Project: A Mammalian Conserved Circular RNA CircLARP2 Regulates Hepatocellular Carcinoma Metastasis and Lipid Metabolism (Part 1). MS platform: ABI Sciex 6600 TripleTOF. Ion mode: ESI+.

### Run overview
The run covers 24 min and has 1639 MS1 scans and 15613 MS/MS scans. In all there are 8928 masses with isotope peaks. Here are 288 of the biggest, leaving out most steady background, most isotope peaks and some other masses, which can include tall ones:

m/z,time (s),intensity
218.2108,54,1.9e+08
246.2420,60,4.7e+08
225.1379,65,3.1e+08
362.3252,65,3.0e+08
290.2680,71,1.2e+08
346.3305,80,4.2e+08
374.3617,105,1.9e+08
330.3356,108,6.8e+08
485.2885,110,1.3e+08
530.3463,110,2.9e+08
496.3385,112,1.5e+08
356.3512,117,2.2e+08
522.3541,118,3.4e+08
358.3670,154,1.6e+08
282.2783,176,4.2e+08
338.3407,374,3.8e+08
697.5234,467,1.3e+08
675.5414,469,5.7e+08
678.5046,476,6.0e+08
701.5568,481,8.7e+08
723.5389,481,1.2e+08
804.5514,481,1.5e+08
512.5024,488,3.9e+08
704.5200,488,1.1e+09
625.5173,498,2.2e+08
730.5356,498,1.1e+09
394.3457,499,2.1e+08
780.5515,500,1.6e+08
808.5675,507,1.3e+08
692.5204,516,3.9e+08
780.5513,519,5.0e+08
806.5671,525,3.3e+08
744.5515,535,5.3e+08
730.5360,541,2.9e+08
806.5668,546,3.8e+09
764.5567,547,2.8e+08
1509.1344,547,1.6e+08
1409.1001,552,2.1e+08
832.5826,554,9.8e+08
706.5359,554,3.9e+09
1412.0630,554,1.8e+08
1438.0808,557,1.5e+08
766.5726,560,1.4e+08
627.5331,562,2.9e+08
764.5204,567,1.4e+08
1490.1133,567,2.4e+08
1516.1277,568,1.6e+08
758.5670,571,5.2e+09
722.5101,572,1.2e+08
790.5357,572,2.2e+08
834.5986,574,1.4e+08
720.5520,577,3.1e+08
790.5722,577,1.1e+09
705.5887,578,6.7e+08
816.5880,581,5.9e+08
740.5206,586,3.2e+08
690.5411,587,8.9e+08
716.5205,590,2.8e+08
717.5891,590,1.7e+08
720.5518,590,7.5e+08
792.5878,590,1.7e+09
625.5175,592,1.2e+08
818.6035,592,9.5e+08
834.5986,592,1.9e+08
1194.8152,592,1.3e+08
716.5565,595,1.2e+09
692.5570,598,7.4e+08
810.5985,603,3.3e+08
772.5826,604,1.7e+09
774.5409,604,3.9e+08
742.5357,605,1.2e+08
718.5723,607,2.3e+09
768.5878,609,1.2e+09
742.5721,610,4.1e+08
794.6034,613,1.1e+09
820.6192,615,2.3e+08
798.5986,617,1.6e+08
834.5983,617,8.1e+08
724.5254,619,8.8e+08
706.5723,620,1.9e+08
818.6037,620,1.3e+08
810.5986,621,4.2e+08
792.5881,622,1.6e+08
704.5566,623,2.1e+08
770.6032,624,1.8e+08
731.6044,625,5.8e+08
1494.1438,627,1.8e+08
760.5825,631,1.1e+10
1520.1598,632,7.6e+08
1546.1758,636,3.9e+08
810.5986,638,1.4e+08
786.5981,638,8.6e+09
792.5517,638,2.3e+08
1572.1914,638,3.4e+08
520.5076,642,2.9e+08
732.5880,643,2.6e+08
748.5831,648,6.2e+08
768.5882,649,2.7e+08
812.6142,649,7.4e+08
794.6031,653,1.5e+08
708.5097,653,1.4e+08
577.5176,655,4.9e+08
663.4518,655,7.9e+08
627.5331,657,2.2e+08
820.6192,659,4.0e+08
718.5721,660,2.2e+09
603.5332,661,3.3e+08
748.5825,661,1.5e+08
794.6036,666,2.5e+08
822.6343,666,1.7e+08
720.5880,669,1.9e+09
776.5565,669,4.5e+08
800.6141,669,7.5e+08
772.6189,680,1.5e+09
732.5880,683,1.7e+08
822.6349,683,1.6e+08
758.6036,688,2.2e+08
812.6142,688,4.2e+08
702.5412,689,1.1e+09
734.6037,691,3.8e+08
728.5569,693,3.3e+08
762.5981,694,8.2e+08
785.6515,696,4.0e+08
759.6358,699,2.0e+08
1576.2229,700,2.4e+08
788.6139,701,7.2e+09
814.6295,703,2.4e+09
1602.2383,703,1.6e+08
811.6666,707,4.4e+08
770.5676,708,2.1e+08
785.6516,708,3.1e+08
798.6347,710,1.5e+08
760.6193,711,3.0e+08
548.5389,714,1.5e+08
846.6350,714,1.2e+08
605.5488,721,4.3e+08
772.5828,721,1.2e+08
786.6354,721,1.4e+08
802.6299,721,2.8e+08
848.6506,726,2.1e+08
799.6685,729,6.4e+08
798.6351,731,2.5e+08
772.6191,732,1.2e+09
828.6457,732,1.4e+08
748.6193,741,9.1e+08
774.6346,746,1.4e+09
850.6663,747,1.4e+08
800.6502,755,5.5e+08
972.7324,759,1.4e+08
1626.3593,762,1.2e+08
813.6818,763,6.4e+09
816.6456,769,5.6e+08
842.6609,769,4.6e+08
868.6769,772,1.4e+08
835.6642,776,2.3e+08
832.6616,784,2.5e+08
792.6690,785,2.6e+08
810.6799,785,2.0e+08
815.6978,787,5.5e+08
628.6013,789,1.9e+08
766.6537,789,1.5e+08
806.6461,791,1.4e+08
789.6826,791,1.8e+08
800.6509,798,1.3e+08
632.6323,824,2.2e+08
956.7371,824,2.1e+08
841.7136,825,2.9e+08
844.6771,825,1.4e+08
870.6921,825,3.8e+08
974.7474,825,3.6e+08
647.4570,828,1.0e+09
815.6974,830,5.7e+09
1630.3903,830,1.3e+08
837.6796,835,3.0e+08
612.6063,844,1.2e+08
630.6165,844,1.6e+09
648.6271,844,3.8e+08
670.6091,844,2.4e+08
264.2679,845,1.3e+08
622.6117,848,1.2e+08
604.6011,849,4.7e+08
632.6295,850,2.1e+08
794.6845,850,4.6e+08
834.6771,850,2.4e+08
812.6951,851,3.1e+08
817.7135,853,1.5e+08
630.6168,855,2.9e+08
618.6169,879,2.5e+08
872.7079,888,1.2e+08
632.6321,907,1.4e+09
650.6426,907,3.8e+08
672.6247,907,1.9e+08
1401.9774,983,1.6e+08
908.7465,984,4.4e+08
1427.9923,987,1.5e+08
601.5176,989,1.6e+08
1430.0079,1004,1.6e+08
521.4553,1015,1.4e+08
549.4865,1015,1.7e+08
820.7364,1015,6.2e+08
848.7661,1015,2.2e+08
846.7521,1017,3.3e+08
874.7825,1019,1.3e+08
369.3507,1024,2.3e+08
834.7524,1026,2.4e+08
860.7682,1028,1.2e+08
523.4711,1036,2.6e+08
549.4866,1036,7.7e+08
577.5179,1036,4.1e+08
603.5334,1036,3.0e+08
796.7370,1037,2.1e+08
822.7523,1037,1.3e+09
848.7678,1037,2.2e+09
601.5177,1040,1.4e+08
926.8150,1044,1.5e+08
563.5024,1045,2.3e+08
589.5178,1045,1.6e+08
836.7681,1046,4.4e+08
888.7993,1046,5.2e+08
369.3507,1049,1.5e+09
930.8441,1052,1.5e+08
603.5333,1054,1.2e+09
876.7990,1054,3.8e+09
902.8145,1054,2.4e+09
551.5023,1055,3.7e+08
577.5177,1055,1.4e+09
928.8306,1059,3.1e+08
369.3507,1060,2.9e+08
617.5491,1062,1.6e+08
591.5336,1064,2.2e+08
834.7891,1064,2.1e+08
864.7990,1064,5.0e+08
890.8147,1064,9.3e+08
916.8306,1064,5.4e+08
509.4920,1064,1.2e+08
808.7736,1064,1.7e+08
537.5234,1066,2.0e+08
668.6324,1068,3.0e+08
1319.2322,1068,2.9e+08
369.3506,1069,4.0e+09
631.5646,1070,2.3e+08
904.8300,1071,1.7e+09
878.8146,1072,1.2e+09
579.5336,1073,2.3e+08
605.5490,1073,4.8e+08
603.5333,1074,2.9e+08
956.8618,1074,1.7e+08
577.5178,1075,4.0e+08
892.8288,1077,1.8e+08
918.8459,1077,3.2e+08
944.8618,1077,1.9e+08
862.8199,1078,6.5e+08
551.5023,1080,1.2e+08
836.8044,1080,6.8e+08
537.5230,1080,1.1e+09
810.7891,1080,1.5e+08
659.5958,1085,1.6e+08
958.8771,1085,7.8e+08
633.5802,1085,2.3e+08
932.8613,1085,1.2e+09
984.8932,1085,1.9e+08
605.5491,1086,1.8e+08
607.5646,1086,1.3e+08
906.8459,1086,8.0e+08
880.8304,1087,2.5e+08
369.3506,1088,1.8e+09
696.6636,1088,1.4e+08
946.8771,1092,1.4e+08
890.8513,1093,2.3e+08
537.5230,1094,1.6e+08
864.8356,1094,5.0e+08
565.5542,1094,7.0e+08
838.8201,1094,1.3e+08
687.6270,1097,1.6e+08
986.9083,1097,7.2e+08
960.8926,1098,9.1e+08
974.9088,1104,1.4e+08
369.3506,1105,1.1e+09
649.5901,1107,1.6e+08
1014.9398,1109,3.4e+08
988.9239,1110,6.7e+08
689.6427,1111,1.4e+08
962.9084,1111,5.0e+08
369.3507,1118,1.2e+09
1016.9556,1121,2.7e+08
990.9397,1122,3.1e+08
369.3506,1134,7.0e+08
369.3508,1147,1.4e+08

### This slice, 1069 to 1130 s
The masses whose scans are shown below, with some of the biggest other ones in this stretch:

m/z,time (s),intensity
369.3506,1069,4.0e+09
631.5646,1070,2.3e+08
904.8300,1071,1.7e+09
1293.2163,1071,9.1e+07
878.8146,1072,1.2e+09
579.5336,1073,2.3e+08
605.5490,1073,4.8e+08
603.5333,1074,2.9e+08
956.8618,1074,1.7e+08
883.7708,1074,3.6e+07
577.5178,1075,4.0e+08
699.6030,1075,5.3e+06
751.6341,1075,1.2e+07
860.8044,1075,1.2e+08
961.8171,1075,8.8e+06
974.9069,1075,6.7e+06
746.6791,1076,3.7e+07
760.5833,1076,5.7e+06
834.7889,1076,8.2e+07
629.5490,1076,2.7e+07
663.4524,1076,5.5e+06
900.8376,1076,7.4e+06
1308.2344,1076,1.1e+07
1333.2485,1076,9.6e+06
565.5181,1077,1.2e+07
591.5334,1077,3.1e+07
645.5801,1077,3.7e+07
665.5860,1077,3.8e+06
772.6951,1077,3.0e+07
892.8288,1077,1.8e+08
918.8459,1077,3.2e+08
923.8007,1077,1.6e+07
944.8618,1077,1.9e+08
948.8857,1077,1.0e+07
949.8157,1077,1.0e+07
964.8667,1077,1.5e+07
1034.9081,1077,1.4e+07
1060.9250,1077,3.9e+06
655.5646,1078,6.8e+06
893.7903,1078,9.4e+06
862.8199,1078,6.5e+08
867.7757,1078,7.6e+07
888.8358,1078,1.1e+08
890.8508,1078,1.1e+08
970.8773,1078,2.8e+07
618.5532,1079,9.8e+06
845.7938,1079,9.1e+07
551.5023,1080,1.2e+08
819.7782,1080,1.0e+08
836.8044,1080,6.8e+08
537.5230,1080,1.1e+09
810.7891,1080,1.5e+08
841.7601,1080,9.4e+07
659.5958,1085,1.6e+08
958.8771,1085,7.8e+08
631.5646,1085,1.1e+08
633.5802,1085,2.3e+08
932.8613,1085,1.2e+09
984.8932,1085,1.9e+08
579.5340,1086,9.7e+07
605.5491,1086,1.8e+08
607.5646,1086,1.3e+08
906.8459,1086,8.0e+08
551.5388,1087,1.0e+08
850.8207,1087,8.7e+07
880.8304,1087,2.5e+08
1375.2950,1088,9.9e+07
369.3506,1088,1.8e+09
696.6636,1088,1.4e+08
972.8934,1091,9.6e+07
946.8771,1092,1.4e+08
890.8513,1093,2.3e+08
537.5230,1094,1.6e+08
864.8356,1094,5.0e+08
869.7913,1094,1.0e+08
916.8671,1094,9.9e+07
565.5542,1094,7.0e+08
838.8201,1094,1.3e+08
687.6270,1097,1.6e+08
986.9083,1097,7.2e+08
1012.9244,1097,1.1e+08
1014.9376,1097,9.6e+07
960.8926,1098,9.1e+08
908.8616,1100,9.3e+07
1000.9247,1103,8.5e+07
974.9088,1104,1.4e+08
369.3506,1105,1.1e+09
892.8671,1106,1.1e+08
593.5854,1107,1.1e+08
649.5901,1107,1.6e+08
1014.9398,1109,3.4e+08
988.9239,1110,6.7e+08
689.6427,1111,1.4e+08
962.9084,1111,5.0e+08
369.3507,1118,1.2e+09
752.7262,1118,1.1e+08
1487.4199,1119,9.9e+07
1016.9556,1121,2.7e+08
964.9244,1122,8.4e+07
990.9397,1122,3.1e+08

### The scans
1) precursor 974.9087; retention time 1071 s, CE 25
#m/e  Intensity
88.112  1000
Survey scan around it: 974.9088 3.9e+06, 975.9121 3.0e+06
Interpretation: Tentative composition C62H120NO6+. Class: Glycerolipids.

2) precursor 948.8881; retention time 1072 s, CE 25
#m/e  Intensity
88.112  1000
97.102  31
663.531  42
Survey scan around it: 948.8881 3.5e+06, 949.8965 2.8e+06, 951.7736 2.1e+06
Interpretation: Tentative composition C60H116NO6+. The selected precursor is its M+2 isotope peak.

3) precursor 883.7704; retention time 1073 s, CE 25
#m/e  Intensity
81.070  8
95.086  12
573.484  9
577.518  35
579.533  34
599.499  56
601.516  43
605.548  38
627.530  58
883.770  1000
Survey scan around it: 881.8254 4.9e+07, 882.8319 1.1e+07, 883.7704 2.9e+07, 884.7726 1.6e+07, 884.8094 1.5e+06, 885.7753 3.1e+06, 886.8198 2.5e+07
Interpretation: Ion formula C55H104NaO6+; adduct and structure open. Class: Glycerolipids.
Peak formulas, by exact mass:
  883.770 C55H104NaO6+ (precursor)
  605.548 C37H74NaO4+
  601.516 C37H70NaO4+
  599.499 C37H68NaO4+
  579.533 C35H72NaO4+
  573.484 C35H66NaO4+
  95.086 C7H11+
  81.070 C6H9+

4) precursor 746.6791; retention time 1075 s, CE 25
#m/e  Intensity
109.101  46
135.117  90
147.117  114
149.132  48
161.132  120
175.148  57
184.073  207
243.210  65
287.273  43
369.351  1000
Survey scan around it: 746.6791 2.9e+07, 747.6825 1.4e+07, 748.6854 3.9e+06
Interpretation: Lipid: CE 24:4 (C51H84O2, [M+NH4]+).
Peak formulas, by exact mass:
  369.351 C27H45+
  287.273 C21H35+
  243.210 C18H27+
  175.148 C13H19+
  161.132 C12H17+
  149.132 C11H17+
  147.117 C11H15+
  135.117 C10H15+
  109.101 C8H13+

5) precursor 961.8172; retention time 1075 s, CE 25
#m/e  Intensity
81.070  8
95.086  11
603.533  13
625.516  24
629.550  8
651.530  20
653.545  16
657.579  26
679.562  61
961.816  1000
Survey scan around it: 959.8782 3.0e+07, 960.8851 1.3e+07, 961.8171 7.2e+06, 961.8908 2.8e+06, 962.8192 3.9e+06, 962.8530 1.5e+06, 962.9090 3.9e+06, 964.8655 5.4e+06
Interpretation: Ion formula C61H110NaO6+; adduct and structure open. Class: Glycerolipids. This ion alone may not settle the call.
Peak formulas, by exact mass:
  961.816 C61H110NaO6+ (precursor)
  657.579 C41H78NaO4+
  629.550 C41H73O4+
  625.516 C39H70NaO4+
  603.533 C37H72NaO4+
  95.086 C7H11+
  81.070 C6H9+

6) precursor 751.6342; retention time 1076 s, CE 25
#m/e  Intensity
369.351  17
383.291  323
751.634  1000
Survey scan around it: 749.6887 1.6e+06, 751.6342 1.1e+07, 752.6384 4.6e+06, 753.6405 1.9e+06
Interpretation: Elutes with scan 4, and together they fit one molecule, C51H84O2, as [M+NH4]+ there and [M+Na]+ here. That would make the ion C51H84NaO2+.
Peak formulas, by exact mass:
  751.634 C51H84NaO2+ (precursor)
  383.291 C24H40NaO2+
  369.351 C27H45+

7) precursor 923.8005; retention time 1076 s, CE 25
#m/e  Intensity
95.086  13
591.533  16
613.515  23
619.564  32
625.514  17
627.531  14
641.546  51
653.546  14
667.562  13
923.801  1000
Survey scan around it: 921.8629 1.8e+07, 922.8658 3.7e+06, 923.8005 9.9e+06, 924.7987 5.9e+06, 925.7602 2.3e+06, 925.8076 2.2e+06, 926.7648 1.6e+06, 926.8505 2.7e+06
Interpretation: Tentative composition C58H108NaO6+.
Peak formulas, by exact mass:
  923.801 C58H108NaO6+ (precursor)
  667.562 C42H76NaO4+
  653.546 C41H74NaO4+
  627.531 C39H72NaO4+
  619.564 C38H76NaO4+
  613.515 C38H70NaO4+
  591.533 C36H72NaO4+
  95.086 C7H11+

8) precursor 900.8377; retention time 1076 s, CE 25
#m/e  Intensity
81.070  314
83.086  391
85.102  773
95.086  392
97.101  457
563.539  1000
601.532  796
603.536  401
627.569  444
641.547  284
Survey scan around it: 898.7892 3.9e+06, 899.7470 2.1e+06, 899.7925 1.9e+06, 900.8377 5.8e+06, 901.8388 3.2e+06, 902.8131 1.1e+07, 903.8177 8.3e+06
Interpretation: Tentative composition C58H110NO5+. This ion alone may not settle the call.
Peak formulas, by exact mass:
  603.536 C39H71O4+
  563.539 C37H71O3+
  97.101 C7H13+
  95.086 C7H11+
  85.102 C6H13+
  83.086 C6H11+
  81.070 C6H9+

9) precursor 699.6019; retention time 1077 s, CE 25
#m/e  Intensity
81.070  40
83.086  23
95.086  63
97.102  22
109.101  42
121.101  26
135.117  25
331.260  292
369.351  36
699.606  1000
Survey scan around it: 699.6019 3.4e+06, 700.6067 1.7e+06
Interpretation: A weak lead: CE 20:2, C47H80O2, [M+Na]+.
Peak formulas, by exact mass:
  699.606 C47H80NaO2+ (precursor)
  369.351 C27H45+
  331.260 C20H36NaO2+
  135.117 C10H15+
  121.101 C9H13+
  109.101 C8H13+
  97.102 C7H13+
  95.086 C7H11+
  83.086 C6H11+
  81.070 C6H9+

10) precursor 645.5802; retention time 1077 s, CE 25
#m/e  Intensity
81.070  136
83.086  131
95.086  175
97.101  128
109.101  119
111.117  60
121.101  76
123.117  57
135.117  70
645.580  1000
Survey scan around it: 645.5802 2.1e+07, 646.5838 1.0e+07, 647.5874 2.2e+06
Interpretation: Tentative composition C42H77O4+. Class: Glycerolipids.
Peak formulas, by exact mass:
  645.580 C42H77O4+ (precursor)
  135.117 C10H15+
  123.117 C9H15+
  121.101 C9H13+
  111.117 C8H15+
  109.101 C8H13+
  97.101 C7H13+
  95.086 C7H11+
  83.086 C6H11+
  81.070 C6H9+

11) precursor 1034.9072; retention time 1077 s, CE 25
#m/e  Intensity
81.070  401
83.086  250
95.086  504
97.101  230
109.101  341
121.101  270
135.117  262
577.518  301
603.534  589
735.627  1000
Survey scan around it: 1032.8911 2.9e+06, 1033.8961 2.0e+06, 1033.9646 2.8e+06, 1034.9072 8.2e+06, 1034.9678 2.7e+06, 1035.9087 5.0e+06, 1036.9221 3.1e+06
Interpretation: Ion formula C67H120NO6+; adduct and structure open. Class: Glycerolipids.
Peak formulas, by exact mass:
  603.534 C39H71O4+
  577.518 C37H69O4+
  135.117 C10H15+
  121.101 C9H13+
  109.101 C8H13+
  97.101 C7H13+
  95.086 C7H11+
  83.086 C6H11+
  81.070 C6H9+

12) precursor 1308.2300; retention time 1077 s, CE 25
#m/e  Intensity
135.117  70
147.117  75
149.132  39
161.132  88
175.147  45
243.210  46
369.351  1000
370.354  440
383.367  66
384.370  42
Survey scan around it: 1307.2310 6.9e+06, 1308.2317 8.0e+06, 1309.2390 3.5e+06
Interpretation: Low-mass fragments fit 161.132 C12H17+, 147.117 C11H15+, 135.117 C10H15+.

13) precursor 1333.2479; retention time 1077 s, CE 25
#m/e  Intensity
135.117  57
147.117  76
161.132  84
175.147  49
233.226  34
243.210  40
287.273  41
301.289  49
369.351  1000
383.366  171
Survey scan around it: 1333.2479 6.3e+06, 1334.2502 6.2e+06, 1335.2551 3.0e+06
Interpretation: Low-mass fragments fit 161.132 C12H17+, 147.117 C11H15+, 135.117 C10H15+.

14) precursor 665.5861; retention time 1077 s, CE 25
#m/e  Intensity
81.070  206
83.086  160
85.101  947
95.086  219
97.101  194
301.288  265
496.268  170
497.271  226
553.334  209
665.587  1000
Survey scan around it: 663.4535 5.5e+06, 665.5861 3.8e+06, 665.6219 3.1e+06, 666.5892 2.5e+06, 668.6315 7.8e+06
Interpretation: Tentative composition C45H77O3+. This ion alone may not settle the call.
Peak formulas, by exact mass:
  665.587 C45H77O3+ (precursor)
  97.101 C7H13+
  95.086 C7H11+
  85.101 C6H13+
  83.086 C6H11+
  81.070 C6H9+

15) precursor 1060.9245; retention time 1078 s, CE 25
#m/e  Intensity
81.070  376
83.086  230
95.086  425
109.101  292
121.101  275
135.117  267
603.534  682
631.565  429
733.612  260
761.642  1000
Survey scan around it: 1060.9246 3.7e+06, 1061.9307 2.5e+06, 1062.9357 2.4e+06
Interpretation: C69H122NO6+; most likely C69H118O6 as [M+NH4]+. No structure assigned.
Peak formulas, by exact mass:
  761.642 C51H85O4+
  733.612 C49H81O4+
  631.565 C41H75O4+
  603.534 C39H71O4+
  135.117 C10H15+
  121.101 C9H13+
  109.101 C8H13+
  95.086 C7H11+
  83.086 C6H11+
  81.070 C6H9+

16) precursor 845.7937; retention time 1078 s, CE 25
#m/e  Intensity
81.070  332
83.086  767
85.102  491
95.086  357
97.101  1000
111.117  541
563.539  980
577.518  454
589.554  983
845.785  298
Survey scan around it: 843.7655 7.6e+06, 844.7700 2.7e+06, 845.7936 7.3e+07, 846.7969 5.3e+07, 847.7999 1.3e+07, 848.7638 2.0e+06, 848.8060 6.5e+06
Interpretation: C55H105O5+; most likely C55H104O5 as [M+H]+. No structure assigned.
Peak formulas, by exact mass:
  589.554 C39H73O3+
  577.518 C37H69O4+
  563.539 C37H71O3+
  111.117 C8H15+
  97.101 C7H13+
  95.086 C7H11+
  85.102 C6H13+
  83.086 C6H11+
  81.070 C6H9+

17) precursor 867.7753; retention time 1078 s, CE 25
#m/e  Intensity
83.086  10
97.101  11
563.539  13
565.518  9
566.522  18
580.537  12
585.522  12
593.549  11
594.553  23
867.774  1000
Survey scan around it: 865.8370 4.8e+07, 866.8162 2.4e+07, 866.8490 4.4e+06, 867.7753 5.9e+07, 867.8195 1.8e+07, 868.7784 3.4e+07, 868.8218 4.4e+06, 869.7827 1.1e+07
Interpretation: Comes out with scan 16, and together they fit one molecule, C55H104O5, as [M+H]+ there and [M+Na]+ here. So this ion is probably C55H104NaO5+.
Peak formulas, by exact mass:
  867.774 C55H104NaO5+ (precursor)
  585.522 C37H70NaO3+
  97.101 C7H13+
  83.086 C6H11+

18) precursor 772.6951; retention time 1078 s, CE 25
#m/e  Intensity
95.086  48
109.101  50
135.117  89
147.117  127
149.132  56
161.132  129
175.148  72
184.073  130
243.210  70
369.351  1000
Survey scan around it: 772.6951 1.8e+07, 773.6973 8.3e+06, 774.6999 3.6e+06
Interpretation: Probably CE 26:5, C53H86O2, as [M+NH4]+.
Peak formulas, by exact mass:
  369.351 C27H45+
  243.210 C18H27+
  175.148 C13H19+
  161.132 C12H17+
  149.132 C11H17+
  147.117 C11H15+
  135.117 C10H15+
  109.101 C8H13+
  95.086 C7H11+

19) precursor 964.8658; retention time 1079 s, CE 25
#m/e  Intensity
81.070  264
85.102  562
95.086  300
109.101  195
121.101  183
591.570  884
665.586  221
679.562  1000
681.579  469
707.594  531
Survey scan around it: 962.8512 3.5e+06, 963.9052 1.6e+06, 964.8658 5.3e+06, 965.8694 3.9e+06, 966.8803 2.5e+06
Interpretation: Tentative composition C63H114NO5+. This ion alone may not settle the call.
Peak formulas, by exact mass:
  665.586 C45H77O3+
  591.570 C39H75O3+
  121.101 C9H13+
  109.101 C8H13+
  95.086 C7H11+
  85.102 C6H13+
  81.070 C6H9+

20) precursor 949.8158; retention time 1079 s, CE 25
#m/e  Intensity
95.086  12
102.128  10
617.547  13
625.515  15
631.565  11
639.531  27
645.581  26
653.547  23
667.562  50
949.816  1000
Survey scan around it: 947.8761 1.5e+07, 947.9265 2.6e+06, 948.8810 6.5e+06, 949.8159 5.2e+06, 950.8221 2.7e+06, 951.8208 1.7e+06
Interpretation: Tentative composition C60H110NaO6+. Class: Glycerolipids.
Peak formulas, by exact mass:
  949.816 C60H110NaO6+ (precursor)
  667.562 C42H76NaO4+
  653.547 C41H74NaO4+
  639.531 C40H72NaO4+
  617.547 C38H74NaO4+
  95.086 C7H11+

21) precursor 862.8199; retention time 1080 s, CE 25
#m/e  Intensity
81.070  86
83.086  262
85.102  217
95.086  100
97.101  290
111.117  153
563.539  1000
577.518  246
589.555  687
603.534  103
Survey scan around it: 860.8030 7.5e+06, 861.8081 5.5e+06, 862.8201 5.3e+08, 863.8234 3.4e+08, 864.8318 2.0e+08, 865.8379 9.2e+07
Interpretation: Comes out with scan 16, and together they fit one molecule, C55H104O5, as [M+H]+ there and [M+NH4]+ here. The ion is then C55H108NO5+.
Peak formulas, by exact mass:
  589.555 C39H73O3+
  577.518 C37H69O4+
  563.539 C37H71O3+
  111.117 C8H15+
  97.101 C7H13+
  95.086 C7H11+
  85.102 C6H13+
  83.086 C6H11+
  81.070 C6H9+

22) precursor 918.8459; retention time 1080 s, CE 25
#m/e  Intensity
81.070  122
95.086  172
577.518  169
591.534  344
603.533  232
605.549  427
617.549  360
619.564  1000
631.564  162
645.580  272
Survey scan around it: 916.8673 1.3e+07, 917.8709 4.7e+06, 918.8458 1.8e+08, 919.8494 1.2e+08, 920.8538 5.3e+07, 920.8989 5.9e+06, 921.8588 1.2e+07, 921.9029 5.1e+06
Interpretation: [M+NH4]+ of TG 55:2, C58H108O6 (rule-based lipid annotation).
Peak formulas, by exact mass:
  645.580 C42H77O4+
  617.549 C40H73O4+
  605.549 C39H73O4+
  603.533 C39H71O4+
  591.534 C38H71O4+
  577.518 C37H69O4+
  95.086 C7H11+
  81.070 C6H9+

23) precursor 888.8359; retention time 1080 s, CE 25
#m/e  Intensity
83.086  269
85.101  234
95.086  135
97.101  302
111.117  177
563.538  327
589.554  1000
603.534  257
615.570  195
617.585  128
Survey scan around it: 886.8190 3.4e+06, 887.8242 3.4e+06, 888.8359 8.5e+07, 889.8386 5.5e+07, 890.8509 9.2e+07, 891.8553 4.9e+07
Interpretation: C57H110NO5+; most likely C57H106O5 as [M+NH4]+. No structure assigned. Class: Glycerolipids.
Peak formulas, by exact mass:
  617.585 C41H77O3+
  615.570 C41H75O3+
  603.534 C39H71O4+
  589.554 C39H73O3+
  111.117 C8H15+
  97.101 C7H13+
  95.086 C7H11+
  85.101 C6H13+
  83.086 C6H11+

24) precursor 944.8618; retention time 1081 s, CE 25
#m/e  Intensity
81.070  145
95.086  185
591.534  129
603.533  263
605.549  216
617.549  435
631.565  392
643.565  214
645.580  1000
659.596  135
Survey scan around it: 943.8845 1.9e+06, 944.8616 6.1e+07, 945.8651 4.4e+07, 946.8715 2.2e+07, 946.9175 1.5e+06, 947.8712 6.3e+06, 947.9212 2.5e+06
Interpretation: Lipid: TG 57:3 (C60H110O6, [M+NH4]+).
Peak formulas, by exact mass:
  659.596 C43H79O4+
  645.580 C42H77O4+
  643.565 C42H75O4+
  631.565 C41H75O4+
  617.549 C40H73O4+
  603.533 C39H71O4+
  591.534 C38H71O4+
  95.086 C7H11+
  81.070 C6H9+

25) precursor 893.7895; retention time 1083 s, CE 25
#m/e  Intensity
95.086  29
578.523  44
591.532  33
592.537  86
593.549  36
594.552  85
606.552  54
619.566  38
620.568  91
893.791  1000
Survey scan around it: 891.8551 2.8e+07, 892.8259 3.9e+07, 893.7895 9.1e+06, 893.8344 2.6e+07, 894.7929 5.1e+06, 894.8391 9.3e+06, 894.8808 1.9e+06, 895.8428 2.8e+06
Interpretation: Elutes with scan 23, and the two masses fit one molecule, C57H106O5, as [M+NH4]+ there and [M+Na]+ here. So this ion is probably C57H106NaO5+.

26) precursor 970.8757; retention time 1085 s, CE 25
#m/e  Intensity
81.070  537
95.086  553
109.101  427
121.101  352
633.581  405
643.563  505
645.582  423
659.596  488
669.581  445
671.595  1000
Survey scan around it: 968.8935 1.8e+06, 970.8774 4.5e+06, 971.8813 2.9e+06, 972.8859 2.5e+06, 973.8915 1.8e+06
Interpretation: Ion formula C62H116NO6+; adduct and structure open. Class: Glycerolipids.
Peak formulas, by exact mass:
  669.581 C44H77O4+
  659.596 C43H79O4+
  645.582 C42H77O4+
  633.581 C41H77O4+
  121.101 C9H13+
  109.101 C8H13+
  95.086 C7H11+
  81.070 C6H9+

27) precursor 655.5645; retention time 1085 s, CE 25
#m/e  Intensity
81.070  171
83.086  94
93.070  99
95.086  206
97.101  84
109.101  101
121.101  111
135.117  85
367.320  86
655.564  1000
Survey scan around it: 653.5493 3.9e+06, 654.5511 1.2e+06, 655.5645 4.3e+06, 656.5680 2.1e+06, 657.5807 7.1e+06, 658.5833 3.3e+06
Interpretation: C43H75O4+; most likely C43H76O5 as [M+H-H2O]+. No structure assigned. Class: Glycerolipids.
Peak formulas, by exact mass:
  655.564 C43H75O4+ (precursor)
  135.117 C10H15+
  121.101 C9H13+
  109.101 C8H13+
  97.101 C7H13+
  95.086 C7H11+
  93.070 C7H9+
  83.086 C6H11+
  81.070 C6H9+

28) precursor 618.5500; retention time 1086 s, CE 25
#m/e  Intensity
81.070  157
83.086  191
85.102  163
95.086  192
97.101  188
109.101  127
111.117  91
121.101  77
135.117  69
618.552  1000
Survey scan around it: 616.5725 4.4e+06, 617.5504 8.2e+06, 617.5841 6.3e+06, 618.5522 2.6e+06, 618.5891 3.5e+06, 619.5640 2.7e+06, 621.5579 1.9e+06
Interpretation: Tentative composition C40H73O4+. The spectrum may be mixed.

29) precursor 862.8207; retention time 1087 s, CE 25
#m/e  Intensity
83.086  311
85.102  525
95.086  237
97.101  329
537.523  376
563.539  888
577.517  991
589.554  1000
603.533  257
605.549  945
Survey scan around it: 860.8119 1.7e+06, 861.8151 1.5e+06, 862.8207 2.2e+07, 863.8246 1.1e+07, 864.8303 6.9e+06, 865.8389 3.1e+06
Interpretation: Elutes with scan 16, and the two masses fit one molecule, C55H104O5, as [M+H]+ there and [M+NH4]+ here. So this ion is probably C55H108NO5+.
Peak formulas, by exact mass:
  605.549 C39H73O4+
  589.554 C39H73O3+
  563.539 C37H71O3+
  537.523 C35H69O3+
  97.101 C7H13+
  95.086 C7H11+
  85.102 C6H13+
  83.086 C6H11+

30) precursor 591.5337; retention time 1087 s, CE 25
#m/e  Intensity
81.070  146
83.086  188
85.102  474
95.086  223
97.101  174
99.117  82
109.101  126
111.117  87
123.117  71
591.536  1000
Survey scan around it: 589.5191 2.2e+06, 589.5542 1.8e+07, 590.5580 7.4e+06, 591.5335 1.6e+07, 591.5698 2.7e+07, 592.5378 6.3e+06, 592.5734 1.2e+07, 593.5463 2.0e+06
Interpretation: C38H71O4+; most likely C38H72O5 as [M+H-H2O]+. No structure assigned. Class: Glycerolipids.
Peak formulas, by exact mass:
  591.536 C38H71O4+ (precursor)
  123.117 C9H15+
  111.117 C8H15+
  109.101 C8H13+
  99.117 C7H15+
  97.101 C7H13+
  95.086 C7H11+
  85.102 C6H13+
  83.086 C6H11+
  81.070 C6H9+

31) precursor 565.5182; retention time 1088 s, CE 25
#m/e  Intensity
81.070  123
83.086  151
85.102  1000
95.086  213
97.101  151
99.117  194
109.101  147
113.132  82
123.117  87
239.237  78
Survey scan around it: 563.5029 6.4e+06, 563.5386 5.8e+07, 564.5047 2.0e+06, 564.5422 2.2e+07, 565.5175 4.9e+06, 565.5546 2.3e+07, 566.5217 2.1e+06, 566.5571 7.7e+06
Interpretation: Tentative composition C36H69O4+. The spectrum may be mixed.
Peak formulas, by exact mass:
  239.237 C16H31O+
  123.117 C9H15+
  113.132 C8H17+
  109.101 C8H13+
  99.117 C7H15+
  97.101 C7H13+
  95.086 C7H11+
  85.102 C6H13+
  83.086 C6H11+
  81.070 C6H9+

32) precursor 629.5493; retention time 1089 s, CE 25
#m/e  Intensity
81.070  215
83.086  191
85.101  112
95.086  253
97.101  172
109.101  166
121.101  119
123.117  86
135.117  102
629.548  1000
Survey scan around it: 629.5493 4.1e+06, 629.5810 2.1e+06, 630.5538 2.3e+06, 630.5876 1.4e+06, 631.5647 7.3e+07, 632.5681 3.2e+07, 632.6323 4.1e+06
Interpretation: Tentative composition C41H73O4+.
Peak formulas, by exact mass:
  629.548 C41H73O4+ (precursor)
  135.117 C10H15+
  123.117 C9H15+
  121.101 C9H13+
  109.101 C8H13+
  97.101 C7H13+
  95.086 C7H11+
  85.101 C6H13+
  83.086 C6H11+
  81.070 C6H9+

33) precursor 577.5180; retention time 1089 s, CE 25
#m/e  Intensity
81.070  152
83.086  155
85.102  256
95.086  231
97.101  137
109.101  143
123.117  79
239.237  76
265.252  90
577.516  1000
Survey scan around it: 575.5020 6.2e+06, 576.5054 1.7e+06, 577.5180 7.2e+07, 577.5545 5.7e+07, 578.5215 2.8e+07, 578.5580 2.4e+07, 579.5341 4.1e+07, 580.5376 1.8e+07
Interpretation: Ion formula C37H69O4+; adduct and structure open. Class: Glycerolipids.
Peak formulas, by exact mass:
  577.516 C37H69O4+ (precursor)
  265.252 C18H33O+
  239.237 C16H31O+
  123.117 C9H15+
  109.101 C8H13+
  97.101 C7H13+
  95.086 C7H11+
  85.102 C6H13+
  83.086 C6H11+
  81.070 C6H9+

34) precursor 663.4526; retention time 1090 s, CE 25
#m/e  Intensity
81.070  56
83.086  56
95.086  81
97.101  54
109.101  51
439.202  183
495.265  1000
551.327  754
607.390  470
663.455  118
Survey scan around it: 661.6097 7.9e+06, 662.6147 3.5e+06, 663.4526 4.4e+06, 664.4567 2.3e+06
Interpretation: Level 2: Tris(2,4-di-tert-butylphenyl)phosphate | C42H63O4P | [M+H]+ | CC(C)(C)c1ccc(OP(=O)(Oc2ccc(C(C)(C)C)cc2C(C)(C)C)Oc2ccc(C(C)(C)C)cc2C(C)(C)C)c(C(C)(C)C)c1. Compound class: Organic acids and derivatives / Organic phosphoric acids and derivatives.
Peak formulas, by exact mass:
  663.455 C42H64O4P+ (precursor)
  607.390 C38H56O4P+ (loss of C4H8)
  551.327 C34H48O4P+
  495.265 C30H40O4P+
  439.202 C26H32O4P+

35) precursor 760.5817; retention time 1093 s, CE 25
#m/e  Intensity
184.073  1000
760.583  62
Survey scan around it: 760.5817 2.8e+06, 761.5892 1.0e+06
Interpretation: C42H83NO8P+; most likely C42H82NO8P as [M+H]+. No structure assigned. Class: Glycerophospholipids.
Peak formulas, by exact mass:
  760.583 C42H83NO8P+ (precursor)
  184.073 C5H15NO4P+

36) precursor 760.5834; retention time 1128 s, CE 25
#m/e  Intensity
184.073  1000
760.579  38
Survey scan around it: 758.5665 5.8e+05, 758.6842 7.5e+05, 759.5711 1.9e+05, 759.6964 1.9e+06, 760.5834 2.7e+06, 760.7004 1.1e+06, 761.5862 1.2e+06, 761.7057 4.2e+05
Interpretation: C42H83NO8P+; most likely C42H82NO8P as [M+H]+. No structure assigned. Class: Glycerophospholipids.
Peak formulas, by exact mass:
  760.579 C42H83NO8P+ (precursor)
  184.073 C5H15NO4P+

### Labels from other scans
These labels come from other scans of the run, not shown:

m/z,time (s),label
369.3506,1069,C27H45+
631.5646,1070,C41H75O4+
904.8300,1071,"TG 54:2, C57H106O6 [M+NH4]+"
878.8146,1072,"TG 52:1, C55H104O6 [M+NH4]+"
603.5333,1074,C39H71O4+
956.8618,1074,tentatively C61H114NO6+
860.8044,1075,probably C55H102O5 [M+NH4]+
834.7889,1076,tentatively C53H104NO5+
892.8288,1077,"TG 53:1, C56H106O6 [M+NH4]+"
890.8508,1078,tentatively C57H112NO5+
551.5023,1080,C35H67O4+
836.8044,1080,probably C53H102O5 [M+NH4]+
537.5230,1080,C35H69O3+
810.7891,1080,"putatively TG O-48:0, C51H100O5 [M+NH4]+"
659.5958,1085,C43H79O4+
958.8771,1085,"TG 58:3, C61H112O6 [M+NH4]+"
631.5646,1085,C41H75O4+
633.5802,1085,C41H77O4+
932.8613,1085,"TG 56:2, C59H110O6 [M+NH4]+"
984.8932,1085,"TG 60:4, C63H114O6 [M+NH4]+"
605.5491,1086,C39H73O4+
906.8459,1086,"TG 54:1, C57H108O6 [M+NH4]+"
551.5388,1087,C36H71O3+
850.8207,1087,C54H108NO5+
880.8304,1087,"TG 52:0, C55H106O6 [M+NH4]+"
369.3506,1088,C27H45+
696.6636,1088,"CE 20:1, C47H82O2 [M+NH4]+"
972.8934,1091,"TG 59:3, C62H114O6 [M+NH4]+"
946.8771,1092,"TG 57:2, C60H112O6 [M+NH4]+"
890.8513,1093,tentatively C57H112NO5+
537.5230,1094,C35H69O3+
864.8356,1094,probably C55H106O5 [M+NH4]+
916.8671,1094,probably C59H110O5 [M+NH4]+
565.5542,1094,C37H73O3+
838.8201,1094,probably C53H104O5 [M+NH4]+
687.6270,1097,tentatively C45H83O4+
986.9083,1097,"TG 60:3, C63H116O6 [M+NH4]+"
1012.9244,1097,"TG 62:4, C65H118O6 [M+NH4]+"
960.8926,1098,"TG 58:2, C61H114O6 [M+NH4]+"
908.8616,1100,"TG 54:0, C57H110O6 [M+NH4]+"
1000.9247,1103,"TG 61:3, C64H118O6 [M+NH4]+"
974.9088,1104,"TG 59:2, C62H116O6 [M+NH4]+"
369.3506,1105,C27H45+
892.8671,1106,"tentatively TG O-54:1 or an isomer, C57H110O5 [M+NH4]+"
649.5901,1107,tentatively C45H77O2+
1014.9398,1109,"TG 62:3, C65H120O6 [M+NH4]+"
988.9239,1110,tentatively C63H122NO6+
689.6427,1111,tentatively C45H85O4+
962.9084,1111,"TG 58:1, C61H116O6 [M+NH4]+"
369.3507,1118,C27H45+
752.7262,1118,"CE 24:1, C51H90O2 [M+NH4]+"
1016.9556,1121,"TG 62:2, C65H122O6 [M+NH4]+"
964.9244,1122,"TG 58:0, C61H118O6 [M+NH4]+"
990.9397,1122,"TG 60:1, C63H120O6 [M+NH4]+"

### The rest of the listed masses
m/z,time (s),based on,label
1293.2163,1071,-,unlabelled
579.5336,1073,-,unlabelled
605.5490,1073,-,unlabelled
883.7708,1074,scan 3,C55H104NaO6+
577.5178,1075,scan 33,C37H69O4+
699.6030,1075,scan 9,"tentatively CE 20:2, C47H80O2 [M+Na]+"
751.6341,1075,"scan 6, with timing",probably [M+Na]+ of the molecule that gives 746.6791 (CE 24:4)
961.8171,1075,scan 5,probably C61H110NaO6+
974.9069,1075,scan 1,tentatively C62H120NO6+
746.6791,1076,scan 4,"CE 24:4, C51H84O2 [M+NH4]+"
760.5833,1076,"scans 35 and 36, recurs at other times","probably C42H82NO8P [M+H]+ (perhaps background, or a peak's tail)"
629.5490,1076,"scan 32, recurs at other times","tentatively C41H73O4+ (perhaps background, or a peak's tail)"
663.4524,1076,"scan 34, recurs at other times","putatively Tris(2,4-di-tert-butylphenyl)phosphate, C42H63O4P [M+H]+, usually a lab contaminant (perhaps background, or a peak's tail)"
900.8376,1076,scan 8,tentatively C58H110NO5+
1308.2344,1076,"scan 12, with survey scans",probably an isotope peak of 1307.2317
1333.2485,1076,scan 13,unlabelled
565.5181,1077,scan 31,tentatively C36H69O4+ (the spectrum may be mixed)
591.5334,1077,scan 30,probably C38H72O5 [M+H-H2O]+
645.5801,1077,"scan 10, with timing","C42H77O4+, probably an in-source fragment of the molecule that gives 918.8459 (TG 55:2)"
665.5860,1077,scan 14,tentatively C45H77O3+
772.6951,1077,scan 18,"likely CE 26:5, C53H86O2 [M+NH4]+"
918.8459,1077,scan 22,"TG 55:2, C58H108O6 [M+NH4]+"
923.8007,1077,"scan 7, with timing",probably [M+Na]+ of the molecule that gives 918.8459 (TG 55:2)
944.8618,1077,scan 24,"TG 57:3, C60H110O6 [M+NH4]+"
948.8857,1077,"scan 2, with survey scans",probably an isotope peak of 944.8618
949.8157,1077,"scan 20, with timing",probably [M+Na]+ of the molecule that gives 944.8618 (TG 57:3)
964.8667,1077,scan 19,tentatively C63H114NO5+
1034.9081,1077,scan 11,C67H120NO6+
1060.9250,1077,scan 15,probably C69H118O6 [M+NH4]+
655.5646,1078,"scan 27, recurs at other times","probably C43H76O5 [M+H-H2O]+ (perhaps background, or a peak's tail)"
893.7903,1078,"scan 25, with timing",probably [M+Na]+ of the molecule that gives 888.8358 (C57H106O5)
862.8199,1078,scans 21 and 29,probably C55H104O5 [M+NH4]+
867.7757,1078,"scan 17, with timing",probably [M+Na]+ of the molecule that gives 862.8199 (C55H104O5)
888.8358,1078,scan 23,probably C57H106O5 [M+NH4]+
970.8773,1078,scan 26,C62H116NO6+
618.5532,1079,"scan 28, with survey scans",probably an isotope peak of 617.5491
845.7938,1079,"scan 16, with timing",probably [M+H]+ of the molecule that gives 862.8199 (C55H104O5)
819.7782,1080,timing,probably [M+H]+ of the molecule that gives 836.8044 (C53H102O5)
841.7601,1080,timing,probably [M+Na]+ of the molecule that gives 836.8044 (C53H102O5)
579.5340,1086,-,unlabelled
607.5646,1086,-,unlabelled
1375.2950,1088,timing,probably [2M+NH4]+ of the molecule that gives 696.6636 (CE 20:1)
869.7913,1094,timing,probably [M+Na]+ of the molecule that gives 864.8356 (C55H106O5)
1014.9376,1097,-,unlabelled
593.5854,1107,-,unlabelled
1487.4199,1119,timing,probably [2M+NH4]+ of the molecule that gives 752.7262 (CE 24:1)

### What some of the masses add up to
- At 1076 s, 2 masses probably come from one molecule, CE 24:4 (C51H84O2): 746.6791 [M+NH4]+ and 751.6341 [M+Na]+.
- At 1077 s, 3 masses probably come from one molecule, TG 55:2 (C58H108O6): 918.8459 [M+NH4]+, 923.8007 [M+Na]+ and 645.5801 fragment.
- At 1077 s, 2 masses probably come from one molecule, TG 57:3 (C60H110O6): 944.8618 [M+NH4]+ and 949.8157 [M+Na]+.
- At 1078 s, 3 masses probably come from one molecule, C55H104O5: 862.8199 [M+NH4]+, 845.7938 [M+H]+ and 867.7757 [M+Na]+.
- At 1078 s, 2 masses probably come from one molecule, C57H106O5: 888.8358 [M+NH4]+ and 893.7903 [M+Na]+.
- At 1080 s, 3 masses probably come from one molecule, C53H102O5: 836.8044 [M+NH4]+, 819.7782 [M+H]+ and 841.7601 [M+Na]+.
- At 1088 s, 2 masses probably come from one molecule, CE 20:1 (C47H82O2): 696.6636 [M+NH4]+ and 1375.2950 [2M+NH4]+.
- At 1094 s, 2 masses probably come from one molecule, C55H106O5: 864.8356 [M+NH4]+ and 869.7913 [M+Na]+.
- At 1118 s, 2 masses probably come from one molecule, CE 24:1 (C51H90O2): 752.7262 [M+NH4]+ and 1487.4199 [2M+NH4]+.